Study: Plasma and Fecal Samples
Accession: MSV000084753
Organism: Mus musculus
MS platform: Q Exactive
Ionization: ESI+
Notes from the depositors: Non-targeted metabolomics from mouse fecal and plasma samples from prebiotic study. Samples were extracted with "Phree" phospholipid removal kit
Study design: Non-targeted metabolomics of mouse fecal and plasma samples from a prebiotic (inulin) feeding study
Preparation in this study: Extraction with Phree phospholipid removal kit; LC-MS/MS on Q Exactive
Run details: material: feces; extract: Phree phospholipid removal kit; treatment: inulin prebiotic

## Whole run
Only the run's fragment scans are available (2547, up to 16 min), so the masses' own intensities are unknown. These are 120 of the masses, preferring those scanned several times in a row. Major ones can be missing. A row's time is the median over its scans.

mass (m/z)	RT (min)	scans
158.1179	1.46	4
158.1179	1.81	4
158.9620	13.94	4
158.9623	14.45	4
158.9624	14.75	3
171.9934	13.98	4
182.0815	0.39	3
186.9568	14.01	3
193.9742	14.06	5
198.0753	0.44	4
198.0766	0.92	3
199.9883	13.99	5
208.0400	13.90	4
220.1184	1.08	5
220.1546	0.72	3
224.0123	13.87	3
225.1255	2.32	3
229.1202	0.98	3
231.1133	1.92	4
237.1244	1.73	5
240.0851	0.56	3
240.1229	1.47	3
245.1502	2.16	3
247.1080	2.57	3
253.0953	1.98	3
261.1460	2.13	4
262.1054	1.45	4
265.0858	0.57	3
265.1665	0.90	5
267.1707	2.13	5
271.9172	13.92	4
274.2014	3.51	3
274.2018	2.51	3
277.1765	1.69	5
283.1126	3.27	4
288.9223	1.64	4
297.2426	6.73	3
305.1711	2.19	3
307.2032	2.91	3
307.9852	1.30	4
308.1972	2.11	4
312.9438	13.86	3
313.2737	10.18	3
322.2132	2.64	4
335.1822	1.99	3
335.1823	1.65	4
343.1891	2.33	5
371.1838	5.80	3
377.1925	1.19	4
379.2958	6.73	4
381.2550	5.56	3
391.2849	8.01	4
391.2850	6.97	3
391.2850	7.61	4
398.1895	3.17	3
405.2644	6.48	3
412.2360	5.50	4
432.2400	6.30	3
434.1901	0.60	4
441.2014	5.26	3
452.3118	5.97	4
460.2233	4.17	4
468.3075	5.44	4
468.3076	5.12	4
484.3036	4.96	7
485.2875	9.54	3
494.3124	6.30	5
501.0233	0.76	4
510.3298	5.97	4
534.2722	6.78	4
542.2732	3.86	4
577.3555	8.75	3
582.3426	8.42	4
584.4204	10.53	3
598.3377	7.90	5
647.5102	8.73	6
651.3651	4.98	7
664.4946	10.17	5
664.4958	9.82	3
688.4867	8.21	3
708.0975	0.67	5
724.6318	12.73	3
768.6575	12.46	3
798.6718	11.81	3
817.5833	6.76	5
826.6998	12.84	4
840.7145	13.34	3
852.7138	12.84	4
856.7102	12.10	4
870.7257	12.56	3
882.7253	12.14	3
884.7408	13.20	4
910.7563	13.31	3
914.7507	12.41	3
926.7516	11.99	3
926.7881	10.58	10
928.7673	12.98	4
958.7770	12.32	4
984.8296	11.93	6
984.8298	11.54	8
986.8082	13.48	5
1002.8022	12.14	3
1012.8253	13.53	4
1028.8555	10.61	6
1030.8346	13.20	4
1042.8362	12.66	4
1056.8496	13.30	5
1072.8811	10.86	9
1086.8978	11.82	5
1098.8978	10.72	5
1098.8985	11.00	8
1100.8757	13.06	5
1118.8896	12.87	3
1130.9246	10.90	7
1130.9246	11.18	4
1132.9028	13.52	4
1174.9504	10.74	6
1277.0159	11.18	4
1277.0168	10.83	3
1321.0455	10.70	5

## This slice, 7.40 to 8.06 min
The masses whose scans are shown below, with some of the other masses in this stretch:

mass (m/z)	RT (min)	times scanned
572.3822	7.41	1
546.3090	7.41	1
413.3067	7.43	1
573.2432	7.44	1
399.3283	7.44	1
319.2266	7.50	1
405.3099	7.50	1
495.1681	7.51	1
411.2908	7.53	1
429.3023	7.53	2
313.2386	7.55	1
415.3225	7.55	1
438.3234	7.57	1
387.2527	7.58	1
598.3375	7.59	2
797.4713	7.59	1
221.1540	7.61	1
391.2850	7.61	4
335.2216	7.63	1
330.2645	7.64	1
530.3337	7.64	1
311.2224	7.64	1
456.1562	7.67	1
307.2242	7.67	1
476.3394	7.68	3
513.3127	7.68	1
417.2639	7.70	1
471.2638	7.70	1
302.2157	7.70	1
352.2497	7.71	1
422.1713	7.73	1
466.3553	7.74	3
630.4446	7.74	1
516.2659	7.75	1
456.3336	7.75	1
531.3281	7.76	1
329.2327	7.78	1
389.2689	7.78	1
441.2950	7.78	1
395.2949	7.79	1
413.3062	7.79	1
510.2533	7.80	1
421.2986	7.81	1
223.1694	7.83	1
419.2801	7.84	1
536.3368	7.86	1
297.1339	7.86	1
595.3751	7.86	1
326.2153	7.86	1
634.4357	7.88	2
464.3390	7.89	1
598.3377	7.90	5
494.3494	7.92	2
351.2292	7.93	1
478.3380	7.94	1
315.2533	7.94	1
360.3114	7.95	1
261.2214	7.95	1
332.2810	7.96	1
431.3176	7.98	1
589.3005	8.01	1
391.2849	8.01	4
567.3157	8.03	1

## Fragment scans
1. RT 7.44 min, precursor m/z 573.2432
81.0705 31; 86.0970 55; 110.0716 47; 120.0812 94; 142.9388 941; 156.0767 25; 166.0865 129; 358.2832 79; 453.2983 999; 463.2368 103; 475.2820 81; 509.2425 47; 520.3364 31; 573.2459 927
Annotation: Small ions: 120.0812 C8H10N+, 86.0970 C5H12N+. No formula scored well. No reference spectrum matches.

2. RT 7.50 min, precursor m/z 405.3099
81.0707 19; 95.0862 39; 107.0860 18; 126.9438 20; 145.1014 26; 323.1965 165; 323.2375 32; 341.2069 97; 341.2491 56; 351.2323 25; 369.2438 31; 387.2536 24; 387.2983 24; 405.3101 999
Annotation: Composition C22H42N2NaO3+; not identified further. This ion alone may not settle the call.

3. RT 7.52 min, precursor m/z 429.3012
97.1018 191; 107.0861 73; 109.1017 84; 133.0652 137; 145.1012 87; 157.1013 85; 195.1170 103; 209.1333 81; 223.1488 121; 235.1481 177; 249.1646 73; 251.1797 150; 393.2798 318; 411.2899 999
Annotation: Composition C27H41O4+; not identified further. Estimated probability 0.98. Likely class: Steroids and steroid derivatives.
Annotated peaks: 97.1018 = C7H13+; 107.0861 = C8H11+; 109.1017 = C8H13+; 133.0652 = C9H9O+; 145.1012 = C11H13+; 157.1013 = C12H13+; 195.1170 = C15H15+; 209.1333 = C16H17+; 223.1488 = C17H19+; 235.1481 = C18H19+; 251.1797 = C19H23+; 393.2798 = C27H37O2+; 411.2899 = C27H39O3+

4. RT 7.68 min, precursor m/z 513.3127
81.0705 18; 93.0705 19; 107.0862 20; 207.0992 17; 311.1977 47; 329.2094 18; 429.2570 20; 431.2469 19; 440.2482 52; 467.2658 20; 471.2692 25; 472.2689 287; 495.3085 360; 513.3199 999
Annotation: Small ions: 107.0862 C8H11+, 93.0705 C7H9+, 81.0705 C6H9+. No formula scored well. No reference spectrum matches.

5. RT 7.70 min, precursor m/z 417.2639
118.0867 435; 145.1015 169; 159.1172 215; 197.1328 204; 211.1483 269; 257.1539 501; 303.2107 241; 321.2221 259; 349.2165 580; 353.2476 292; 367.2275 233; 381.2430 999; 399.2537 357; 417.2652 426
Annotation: Composition C25H37O5+; not identified further. Estimated probability 0.99. Likely class: Steroids and steroid derivatives.
Annotated peaks: 145.1015 = C11H13+; 159.1172 = C12H15+; 197.1328 = C15H17+; 211.1483 = C16H19+; 257.1539 = C17H21O2+; 303.2107 = C23H27+; 321.2221 = C23H29O+; 349.2165 = C24H29O2+; 353.2476 = C24H33O2+; 367.2275 = C24H31O3+; 381.2430 = C25H33O3+; 399.2537 = C25H35O4+; 417.2652 = precursor

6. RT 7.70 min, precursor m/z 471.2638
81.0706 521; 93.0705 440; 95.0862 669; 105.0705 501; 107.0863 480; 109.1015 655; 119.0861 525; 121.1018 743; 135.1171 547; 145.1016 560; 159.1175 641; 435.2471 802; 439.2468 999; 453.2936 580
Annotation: Small ions: 159.1175 C12H15+, 145.1016 C11H13+, 135.1171 C10H15+, 121.1018 C9H13+, 119.0861 C9H11+, 109.1015 C8H13+, 107.0863 C8H11+, 105.0705 C8H9+, 95.0862 C7H11+, 93.0705 C7H9+, 81.0706 C6H9+. No formula scored well. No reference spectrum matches.

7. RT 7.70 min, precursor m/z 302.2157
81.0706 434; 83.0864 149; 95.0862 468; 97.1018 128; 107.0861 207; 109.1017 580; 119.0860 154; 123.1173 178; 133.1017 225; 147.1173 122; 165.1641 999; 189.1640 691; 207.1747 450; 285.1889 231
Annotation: Ion formula probably C16H32NO2S+. Estimated probability 0.81.
Annotated peaks: 81.0706 = C6H9+; 83.0864 = C6H11+; 95.0862 = C7H11+; 97.1018 = C7H13+; 107.0861 = C8H11+; 109.1017 = C8H13+; 119.0860 = C9H11+; 123.1173 = C9H15+; 133.1017 = C10H13+; 147.1173 = C11H15+; 165.1641 = C12H21+; 189.1640 = C14H21+; 207.1747 = C14H23O+; 285.1889 = C16H29O2S+

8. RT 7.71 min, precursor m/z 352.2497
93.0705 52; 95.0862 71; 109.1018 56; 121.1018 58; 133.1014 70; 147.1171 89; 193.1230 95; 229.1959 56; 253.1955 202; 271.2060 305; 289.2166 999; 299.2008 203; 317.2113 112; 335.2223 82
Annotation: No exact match. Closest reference: a known compound, C=CC1(C)CC(O)C2(CCC3C(C)(C(=O)O)CCCC3(C)C2=O)C1 ([M+H]+ 335.2217), shifted by +17.0265 (+H3N). Ion formula C20H34NO4+. The link is tentative.
Annotated peaks: 109.1018 = C8H13+; 121.1018 = C9H13+; 133.1014 = C10H13+; 147.1171 = C11H15+; 193.1230 = C12H17O2+; 229.1959 = C17H25+; 253.1955 = C19H25+; 271.2060 = C19H27O+; 289.2166 = C19H29O2+; 299.2008 = C20H27O2+; 317.2113 = C20H29O3+; 335.2223 = C20H31O4+

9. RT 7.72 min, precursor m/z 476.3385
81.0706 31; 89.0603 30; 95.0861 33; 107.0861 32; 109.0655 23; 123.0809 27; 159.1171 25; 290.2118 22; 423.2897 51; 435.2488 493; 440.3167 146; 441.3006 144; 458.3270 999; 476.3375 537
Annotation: Composition C28H46NO5+; not identified further. This scan alone may not settle the call. Estimated probability 0.94.
Annotated peaks: 423.2897 = C28H39O3+; 440.3167 = C28H42NO3+; 441.3006 = C28H41O4+; 458.3270 = C28H44NO4+; 476.3375 = precursor

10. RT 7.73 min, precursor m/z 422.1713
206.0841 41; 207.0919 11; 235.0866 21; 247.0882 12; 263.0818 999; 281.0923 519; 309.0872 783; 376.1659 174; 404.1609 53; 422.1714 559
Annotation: Likely formula C23H23N3O5 ([M+H]+, ion C23H24N3O5+). Estimated probability 0.88.
Candidates for C23H23N3O5 [M+H]+, with the chance of each: CC(C)CC(NC(=O)c1cc2c([nH]c3ccccc32)c(-c2ccc(CO)o2)n1)C(=O)O (in silico) 0.11; CCC(C)C(NC(=O)c1cc2c([nH]c3ccccc32)c(-c2ccc(CO)o2)n1)C(=O)O (in silico) 0.08; something else 0.81
Annotated peaks: 263.0818 = C16H11N2O2+; 281.0923 = C16H13N2O3+; 309.0872 = C17H13N2O4+; 376.1659 = C22H22N3O3+; 404.1609 = C23H22N3O4+; 422.1714 = precursor

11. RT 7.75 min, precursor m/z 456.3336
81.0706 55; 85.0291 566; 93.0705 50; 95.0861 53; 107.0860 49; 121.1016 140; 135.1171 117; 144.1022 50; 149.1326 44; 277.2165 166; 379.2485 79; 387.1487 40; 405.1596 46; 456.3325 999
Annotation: CAR 18:2;O2, C25H45NO6, [M+H]+; acylcarnitine by its class-specific fragments.
Annotated peaks: 81.0706 = C6H9+; 85.0291 = C4H5O2+; 93.0705 = C7H9+; 95.0861 = C7H11+; 107.0860 = C8H11+; 121.1016 = C9H13+; 135.1171 = C10H15+; 144.1022 = C7H14NO2+; 149.1326 = C11H17+; 277.2165 = C18H29O2+; 379.2485 = C22H35O5+; 456.3325 = precursor

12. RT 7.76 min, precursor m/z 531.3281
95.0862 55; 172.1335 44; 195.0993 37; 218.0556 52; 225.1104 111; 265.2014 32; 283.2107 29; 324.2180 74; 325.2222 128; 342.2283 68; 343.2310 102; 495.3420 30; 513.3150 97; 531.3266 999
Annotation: Small ions: 95.0862 C7H11+. No formula scored well. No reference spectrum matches.

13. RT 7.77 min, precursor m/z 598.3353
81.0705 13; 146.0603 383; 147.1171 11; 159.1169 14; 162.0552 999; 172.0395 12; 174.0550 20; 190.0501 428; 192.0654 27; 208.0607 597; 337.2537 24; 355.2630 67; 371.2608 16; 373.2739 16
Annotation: Tentative formulas, best first: C27H53NO11P+, score 0.67; C32H49NNaO8+, score 0.14. Top candidate: [M+H]+ of C27H52NO11P. Under C27H53NO11P+: assigned ions: 208.0607 C10H10NO4+, 190.0501 C10H8NO3+, 162.0552 C9H8NO2+, 146.0603 C9H8NO+. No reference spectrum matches.

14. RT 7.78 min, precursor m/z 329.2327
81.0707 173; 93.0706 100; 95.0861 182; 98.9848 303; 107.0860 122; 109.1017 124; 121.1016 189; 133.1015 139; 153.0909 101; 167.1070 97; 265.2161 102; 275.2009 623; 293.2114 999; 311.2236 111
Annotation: Likely formula C18H32O5 ([M+H]+, ion C18H33O5+). Estimated probability 0.70. Likely class: Fatty Acyls.
Annotated peaks: 81.0707 = C6H9+; 93.0706 = C7H9+; 95.0861 = C7H11+; 107.0860 = C8H11+; 109.1017 = C8H13+; 121.1016 = C9H13+; 133.1015 = C10H13+; 153.0909 = C9H13O2+; 167.1070 = C10H15O2+; 265.2161 = C17H29O2+; 275.2009 = C18H27O2+; 293.2114 = C18H29O3+; 311.2236 = C18H31O4+

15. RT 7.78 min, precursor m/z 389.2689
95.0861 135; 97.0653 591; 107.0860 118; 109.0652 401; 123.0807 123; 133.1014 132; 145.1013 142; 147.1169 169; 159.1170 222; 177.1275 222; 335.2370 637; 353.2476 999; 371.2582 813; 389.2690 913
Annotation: [M+H]+ of C24H36O4; probably 7alpha-hydroxy-3-oxochol-4-en-24-oate, CC(CCC(=O)O)C1CCC2C3C(O)CC4=CC(=O)CCC4(C)C3CCC12C or a near isomer. Estimated probability 0.82. Likely class: Steroids and steroid derivatives.
Candidates for C24H36O4 [M+H]+, with the chance of each: 7alpha-hydroxy-3-oxochol-4-en-24-oate, CC(CCC(=O)O)C1CCC2C3C(O)CC4=CC(=O)CCC4(C)C3CCC12C 0.44; 6beta-Hydroxy-3-oxochol-4-en-24-oic Acid, CC(CCC(=O)O)C1CCC2C3CC(O)C4=CC(=O)CCC4(C)C3CCC12C 0.05; CC(CCC(=O)O)C1CCC2C3CCC4=CC(=O)CCC4(C)C3(O)CCC12C 0.04; something else 0.47
Annotated peaks: 95.0861 = C7H11+; 97.0653 = C6H9O+; 107.0860 = C8H11+; 109.0652 = C7H9O+; 123.0807 = C8H11O+; 133.1014 = C10H13+; 145.1013 = C11H13+; 147.1169 = C11H15+; 159.1170 = C12H15+; 177.1275 = C12H17O+; 335.2370 = C24H31O+; 353.2476 = C24H33O2+; 371.2582 = C24H35O3+; 389.2690 = precursor

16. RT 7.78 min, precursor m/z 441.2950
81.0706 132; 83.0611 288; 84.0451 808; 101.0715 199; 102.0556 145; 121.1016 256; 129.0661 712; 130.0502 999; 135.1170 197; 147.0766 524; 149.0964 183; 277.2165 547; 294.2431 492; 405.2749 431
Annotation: Likely formula C23H40N2O6 ([M+H]+, ion C23H41N2O6+). Estimated probability 0.89. Likely class: Carboxylic acids and derivatives.
Annotated peaks: 81.0706 = C6H9+; 83.0611 = C4H7N2+; 84.0451 = C4H6NO+; 101.0715 = C4H9N2O+; 102.0556 = C4H8NO2+; 121.1016 = C9H13+; 129.0661 = C5H9N2O2+; 130.0502 = C5H8NO3+; 135.1170 = C10H15+; 147.0766 = C5H11N2O3+; 149.0964 = C10H13O+; 277.2165 = C18H29O2+; 294.2431 = C18H32NO2+; 405.2749 = C23H37N2O4+

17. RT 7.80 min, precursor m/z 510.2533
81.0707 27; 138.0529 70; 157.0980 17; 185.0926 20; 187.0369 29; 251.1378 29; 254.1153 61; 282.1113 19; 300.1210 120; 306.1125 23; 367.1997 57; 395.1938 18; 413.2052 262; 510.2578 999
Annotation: Small ions: 81.0707 C6H9+. No formula scored well. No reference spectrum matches.

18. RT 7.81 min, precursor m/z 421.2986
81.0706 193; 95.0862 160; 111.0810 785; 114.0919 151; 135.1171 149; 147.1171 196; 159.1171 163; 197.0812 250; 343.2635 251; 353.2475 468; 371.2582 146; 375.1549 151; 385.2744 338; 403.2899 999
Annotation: Mass differences fit H2O to 403.2899. Small ions: 159.1171 C12H15+, 147.1171 C11H15+, 135.1171 C10H15+, 114.0919 C6H12NO+, 111.0810 C7H11O+, 95.0862 C7H11+, 81.0706 C6H9+. No formula scored well. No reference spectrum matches.

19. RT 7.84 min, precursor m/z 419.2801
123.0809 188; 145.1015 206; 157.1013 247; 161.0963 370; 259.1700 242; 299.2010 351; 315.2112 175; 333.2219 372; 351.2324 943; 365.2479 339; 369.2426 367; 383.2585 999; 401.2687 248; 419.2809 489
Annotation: Likely formula C25H38O5 ([M+H]+, ion C25H39O5+). Estimated probability 0.71. Likely class: Steroids and steroid derivatives.
Annotated peaks: 123.0809 = C8H11O+; 145.1015 = C11H13+; 157.1013 = C12H13+; 161.0963 = C11H13O+; 259.1700 = C17H23O2+; 299.2010 = C20H27O2+; 315.2112 = C24H27+; 333.2219 = C24H29O+; 351.2324 = C24H31O2+; 365.2479 = C25H33O2+; 369.2426 = C24H33O3+; 383.2585 = C25H35O3+; 401.2687 = C25H37O4+; 419.2809 = precursor

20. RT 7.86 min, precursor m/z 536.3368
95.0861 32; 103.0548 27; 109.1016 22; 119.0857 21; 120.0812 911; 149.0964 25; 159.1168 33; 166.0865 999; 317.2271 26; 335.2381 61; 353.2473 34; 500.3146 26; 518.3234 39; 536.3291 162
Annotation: Level 3: related to the [M+H-H2O]+ ion of Phe-gMCA, CC(CCC(=O)NC(Cc1ccccc1)C(=O)O)C1CCC2C3C(O)C(O)C4CC(O)CCC4(C)C3CCC12C, with -H2 (-2.0157 Da). Ion formula C33H46NO5+. The scaffold is a hypothesis.
Annotated peaks: 95.0861 = C7H11+; 103.0548 = C8H7+; 109.1016 = C8H13+; 119.0857 = C9H11+; 120.0812 = C8H10N+; 159.1168 = C12H15+; 166.0865 = C9H12NO2+; 317.2271 = C24H29+; 335.2381 = C24H31O+; 353.2473 = C24H33O2+; 500.3146 = C33H42NO3+

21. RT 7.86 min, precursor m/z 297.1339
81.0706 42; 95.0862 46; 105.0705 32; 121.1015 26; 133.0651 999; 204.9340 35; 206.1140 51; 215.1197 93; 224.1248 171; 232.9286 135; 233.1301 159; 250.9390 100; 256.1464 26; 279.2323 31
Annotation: Likely formula C15H20O6 ([M+H]+, ion C15H21O6+). This scan alone may not settle the call. Estimated probability 0.81.
Annotated peaks: 81.0706 = C6H9+; 95.0862 = C7H11+; 133.0651 = C9H9O+

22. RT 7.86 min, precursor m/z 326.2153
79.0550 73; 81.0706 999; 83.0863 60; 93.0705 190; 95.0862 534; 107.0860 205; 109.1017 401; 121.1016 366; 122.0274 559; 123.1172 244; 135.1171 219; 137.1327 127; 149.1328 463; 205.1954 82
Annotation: Likely S-farnesylcysteine, CC(C)=CCCC(C)=CCCC(C)=CCSCC(N)C(=O)O (C18H31NO2S, [M+H]+). Estimated probability 0.70. Likely class: Prenol lipids.
Candidates for C18H31NO2S [M+H]+, with the chance of each: S-farnesylcysteine, CC(C)=CCCC(C)=CCCC(C)=CCSCC(N)C(=O)O 0.70; CC(C)=CCCC(C)=CCCC(C)=CCNC(CS)C(=O)O 0.08; something else 0.22
Annotated peaks: 79.0550 = C6H7+; 81.0706 = C6H9+; 83.0863 = C6H11+ from *CCC=C(C)C; 93.0705 = C7H9+; 95.0862 = C7H11+; 107.0860 = C8H11+; 109.1017 = C8H13+; 121.1016 = C9H13+; 122.0274 = C3H8NO2S+; 123.1172 = C9H15+ from *C=C(C)CCC=C(C)C; 135.1171 = C10H15+; 137.1327 = C10H17+ from *CC=C(C)CCC=C(C)C; 149.1328 = C11H17+; 205.1954 = C15H25+ from *CC=C(C)CCC=C(C)CCC=C(C)C

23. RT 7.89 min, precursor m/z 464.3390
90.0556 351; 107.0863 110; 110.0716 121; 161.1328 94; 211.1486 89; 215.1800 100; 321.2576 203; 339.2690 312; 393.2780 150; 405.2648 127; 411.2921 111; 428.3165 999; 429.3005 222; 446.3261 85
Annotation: Composition C27H46NO5+; not identified further. Estimated probability 1.00. Likely class: Steroids and steroid derivatives.
Annotated peaks: 90.0556 = C3H8NO2+; 107.0863 = C8H11+; 161.1328 = C12H17+; 211.1486 = C16H19+; 215.1800 = C16H23+; 321.2576 = C24H33+; 339.2690 = C24H35O+; 393.2780 = C27H37O2+; 405.2648 = C24H37O5+; 411.2921 = C27H39O3+; 428.3165 = C27H42NO3+; 429.3005 = C27H41O4+; 446.3261 = C27H44NO4+

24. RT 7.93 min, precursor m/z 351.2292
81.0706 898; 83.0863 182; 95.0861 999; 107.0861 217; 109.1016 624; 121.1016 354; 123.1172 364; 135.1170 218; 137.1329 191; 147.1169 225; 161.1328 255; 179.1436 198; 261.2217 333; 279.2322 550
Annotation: Small ions: 161.1328 C12H17+, 147.1169 C11H15+, 137.1329 C10H17+, 135.1170 C10H15+, 123.1172 C9H15+, 121.1016 C9H13+, 109.1016 C8H13+, 107.0861 C8H11+, 95.0861 C7H11+, 83.0863 C6H11+, 81.0706 C6H9+. Tentative formulas, best first: C19H31N2O4+, score 0.42. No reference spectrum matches.

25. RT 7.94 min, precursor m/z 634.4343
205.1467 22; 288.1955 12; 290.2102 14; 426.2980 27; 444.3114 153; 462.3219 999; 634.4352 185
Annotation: Tentative formulas, best first: C36H60NO8+, score 0.18. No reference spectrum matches.

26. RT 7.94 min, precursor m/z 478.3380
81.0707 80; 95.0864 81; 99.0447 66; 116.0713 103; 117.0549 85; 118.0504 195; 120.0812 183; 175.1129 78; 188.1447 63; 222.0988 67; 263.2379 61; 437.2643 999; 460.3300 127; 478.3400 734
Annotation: Ion formula probably C24H48NO8+. This ion alone may not settle the call.

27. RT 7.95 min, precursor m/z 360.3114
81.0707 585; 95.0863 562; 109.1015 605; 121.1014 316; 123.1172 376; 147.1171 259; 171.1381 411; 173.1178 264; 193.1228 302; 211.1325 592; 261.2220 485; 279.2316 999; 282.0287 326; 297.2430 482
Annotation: Ion formula probably C20H42NO4+. Estimated probability 0.50.
Annotated peaks: 81.0707 = C6H9+; 95.0863 = C7H11+; 109.1015 = C8H13+; 121.1014 = C9H13+; 123.1172 = C9H15+; 147.1171 = C11H15+; 171.1381 = C10H19O2+; 173.1178 = C9H17O3+; 193.1228 = C12H17O2+; 261.2220 = C18H29O+; 279.2316 = C18H31O2+; 297.2430 = C18H33O3+

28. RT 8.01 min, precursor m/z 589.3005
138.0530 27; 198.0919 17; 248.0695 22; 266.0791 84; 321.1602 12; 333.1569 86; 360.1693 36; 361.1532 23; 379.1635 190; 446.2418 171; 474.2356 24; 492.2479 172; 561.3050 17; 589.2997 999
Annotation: Likely formula C31H42N4O6 ([M+Na]+, ion C31H42N4NaO6+). Estimated probability 0.80.
Annotated peaks: 138.0530 = C5H9NNaO2+; 198.0919 = C13H12NO+; 248.0695 = C14H11NNaO2+; 321.1602 = C20H21N2O2+; 360.1693 = C20H23N3NaO2+; 446.2418 = C25H33N3NaO3+; 474.2356 = C26H33N3NaO4+; 492.2479 = C26H35N3NaO5+; 561.3050 = C30H42N4NaO5+; 589.2997 = precursor

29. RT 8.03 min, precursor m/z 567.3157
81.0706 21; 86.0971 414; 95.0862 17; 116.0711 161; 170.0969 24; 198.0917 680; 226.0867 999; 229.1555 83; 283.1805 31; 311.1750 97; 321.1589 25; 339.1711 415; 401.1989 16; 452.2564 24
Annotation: Ion formula probably C31H43N4O6+. This scan alone may not settle the call. Estimated probability 0.63.
Annotated peaks: 86.0971 = C5H12N+; 116.0711 = C5H10NO2+; 198.0917 = C13H12NO+; 226.0867 = C14H12NO2+; 229.1555 = C11H21N2O3+; 311.1750 = C19H23N2O2+; 339.1711 = C20H23N2O3+

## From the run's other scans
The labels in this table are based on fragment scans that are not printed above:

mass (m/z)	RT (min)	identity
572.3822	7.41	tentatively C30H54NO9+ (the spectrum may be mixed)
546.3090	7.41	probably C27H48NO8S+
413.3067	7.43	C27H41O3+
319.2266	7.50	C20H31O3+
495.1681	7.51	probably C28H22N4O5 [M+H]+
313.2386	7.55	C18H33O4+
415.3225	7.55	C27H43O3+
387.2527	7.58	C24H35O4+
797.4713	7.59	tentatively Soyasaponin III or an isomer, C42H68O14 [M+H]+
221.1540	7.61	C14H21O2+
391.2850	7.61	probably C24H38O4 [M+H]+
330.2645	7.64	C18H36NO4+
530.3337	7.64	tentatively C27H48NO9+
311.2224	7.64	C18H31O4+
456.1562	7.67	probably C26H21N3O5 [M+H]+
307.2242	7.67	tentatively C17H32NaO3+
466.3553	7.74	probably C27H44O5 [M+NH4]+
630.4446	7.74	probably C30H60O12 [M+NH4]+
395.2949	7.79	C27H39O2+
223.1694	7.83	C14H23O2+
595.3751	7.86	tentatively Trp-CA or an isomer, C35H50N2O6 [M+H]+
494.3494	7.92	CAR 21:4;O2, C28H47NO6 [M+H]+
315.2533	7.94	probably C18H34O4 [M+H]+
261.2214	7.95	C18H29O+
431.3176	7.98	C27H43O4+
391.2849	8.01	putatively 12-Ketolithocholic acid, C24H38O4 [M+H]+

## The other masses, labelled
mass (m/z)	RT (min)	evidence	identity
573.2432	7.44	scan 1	unlabelled
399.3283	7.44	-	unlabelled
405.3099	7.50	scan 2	probably C22H42N2NaO3+
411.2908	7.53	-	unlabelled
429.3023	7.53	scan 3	C27H41O4+
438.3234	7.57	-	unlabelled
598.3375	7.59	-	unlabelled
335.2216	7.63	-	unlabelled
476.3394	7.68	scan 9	probably C28H46NO5+
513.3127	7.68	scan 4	unlabelled
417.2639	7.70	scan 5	C25H37O5+
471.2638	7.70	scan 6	unlabelled
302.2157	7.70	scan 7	tentatively C16H32NO2S+
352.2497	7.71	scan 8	C20H34NO4+
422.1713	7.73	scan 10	probably C23H23N3O5 [M+H]+
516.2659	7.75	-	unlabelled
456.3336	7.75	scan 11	CAR 18:2;O2, C25H45NO6 [M+H]+
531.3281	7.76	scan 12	unlabelled
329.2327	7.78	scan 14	probably C18H32O5 [M+H]+
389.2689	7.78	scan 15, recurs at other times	likely 7alpha-hydroxy-3-oxochol-4-en-24-oate or an isomer, C24H36O4 [M+H]+ (perhaps background, or a peak's tail)
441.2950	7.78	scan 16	probably C23H40N2O6 [M+H]+
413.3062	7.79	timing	probably [M+H-2H2O]+ of the molecule that gives 466.3553 (C27H44O5)
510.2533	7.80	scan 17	unlabelled
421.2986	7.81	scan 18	unlabelled
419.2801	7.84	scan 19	probably C25H38O5 [M+H]+
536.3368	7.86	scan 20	C33H46NO5+
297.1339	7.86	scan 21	probably C15H20O6 [M+H]+
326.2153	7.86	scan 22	likely S-farnesylcysteine, C18H31NO2S [M+H]+
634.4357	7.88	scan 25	unlabelled
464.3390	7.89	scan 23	C27H46NO5+
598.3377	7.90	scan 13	unlabelled
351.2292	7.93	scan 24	unlabelled
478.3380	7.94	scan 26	tentatively C24H48NO8+
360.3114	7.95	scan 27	tentatively C20H42NO4+
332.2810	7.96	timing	probably [M+NH4]+ of the molecule that gives 315.2533 (C18H34O4)
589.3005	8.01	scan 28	probably C31H42N4O6 [M+Na]+
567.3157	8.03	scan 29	tentatively C31H43N4O6+

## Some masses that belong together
- At 7.74 min, 2 masses probably come from one molecule, C27H44O5: 466.3553 [M+NH4]+ and 413.3062 [M+H-2H2O]+.
- At 7.94 min, 2 masses probably come from one molecule, C18H34O4: 315.2533 [M+H]+ and 332.2810 [M+NH4]+.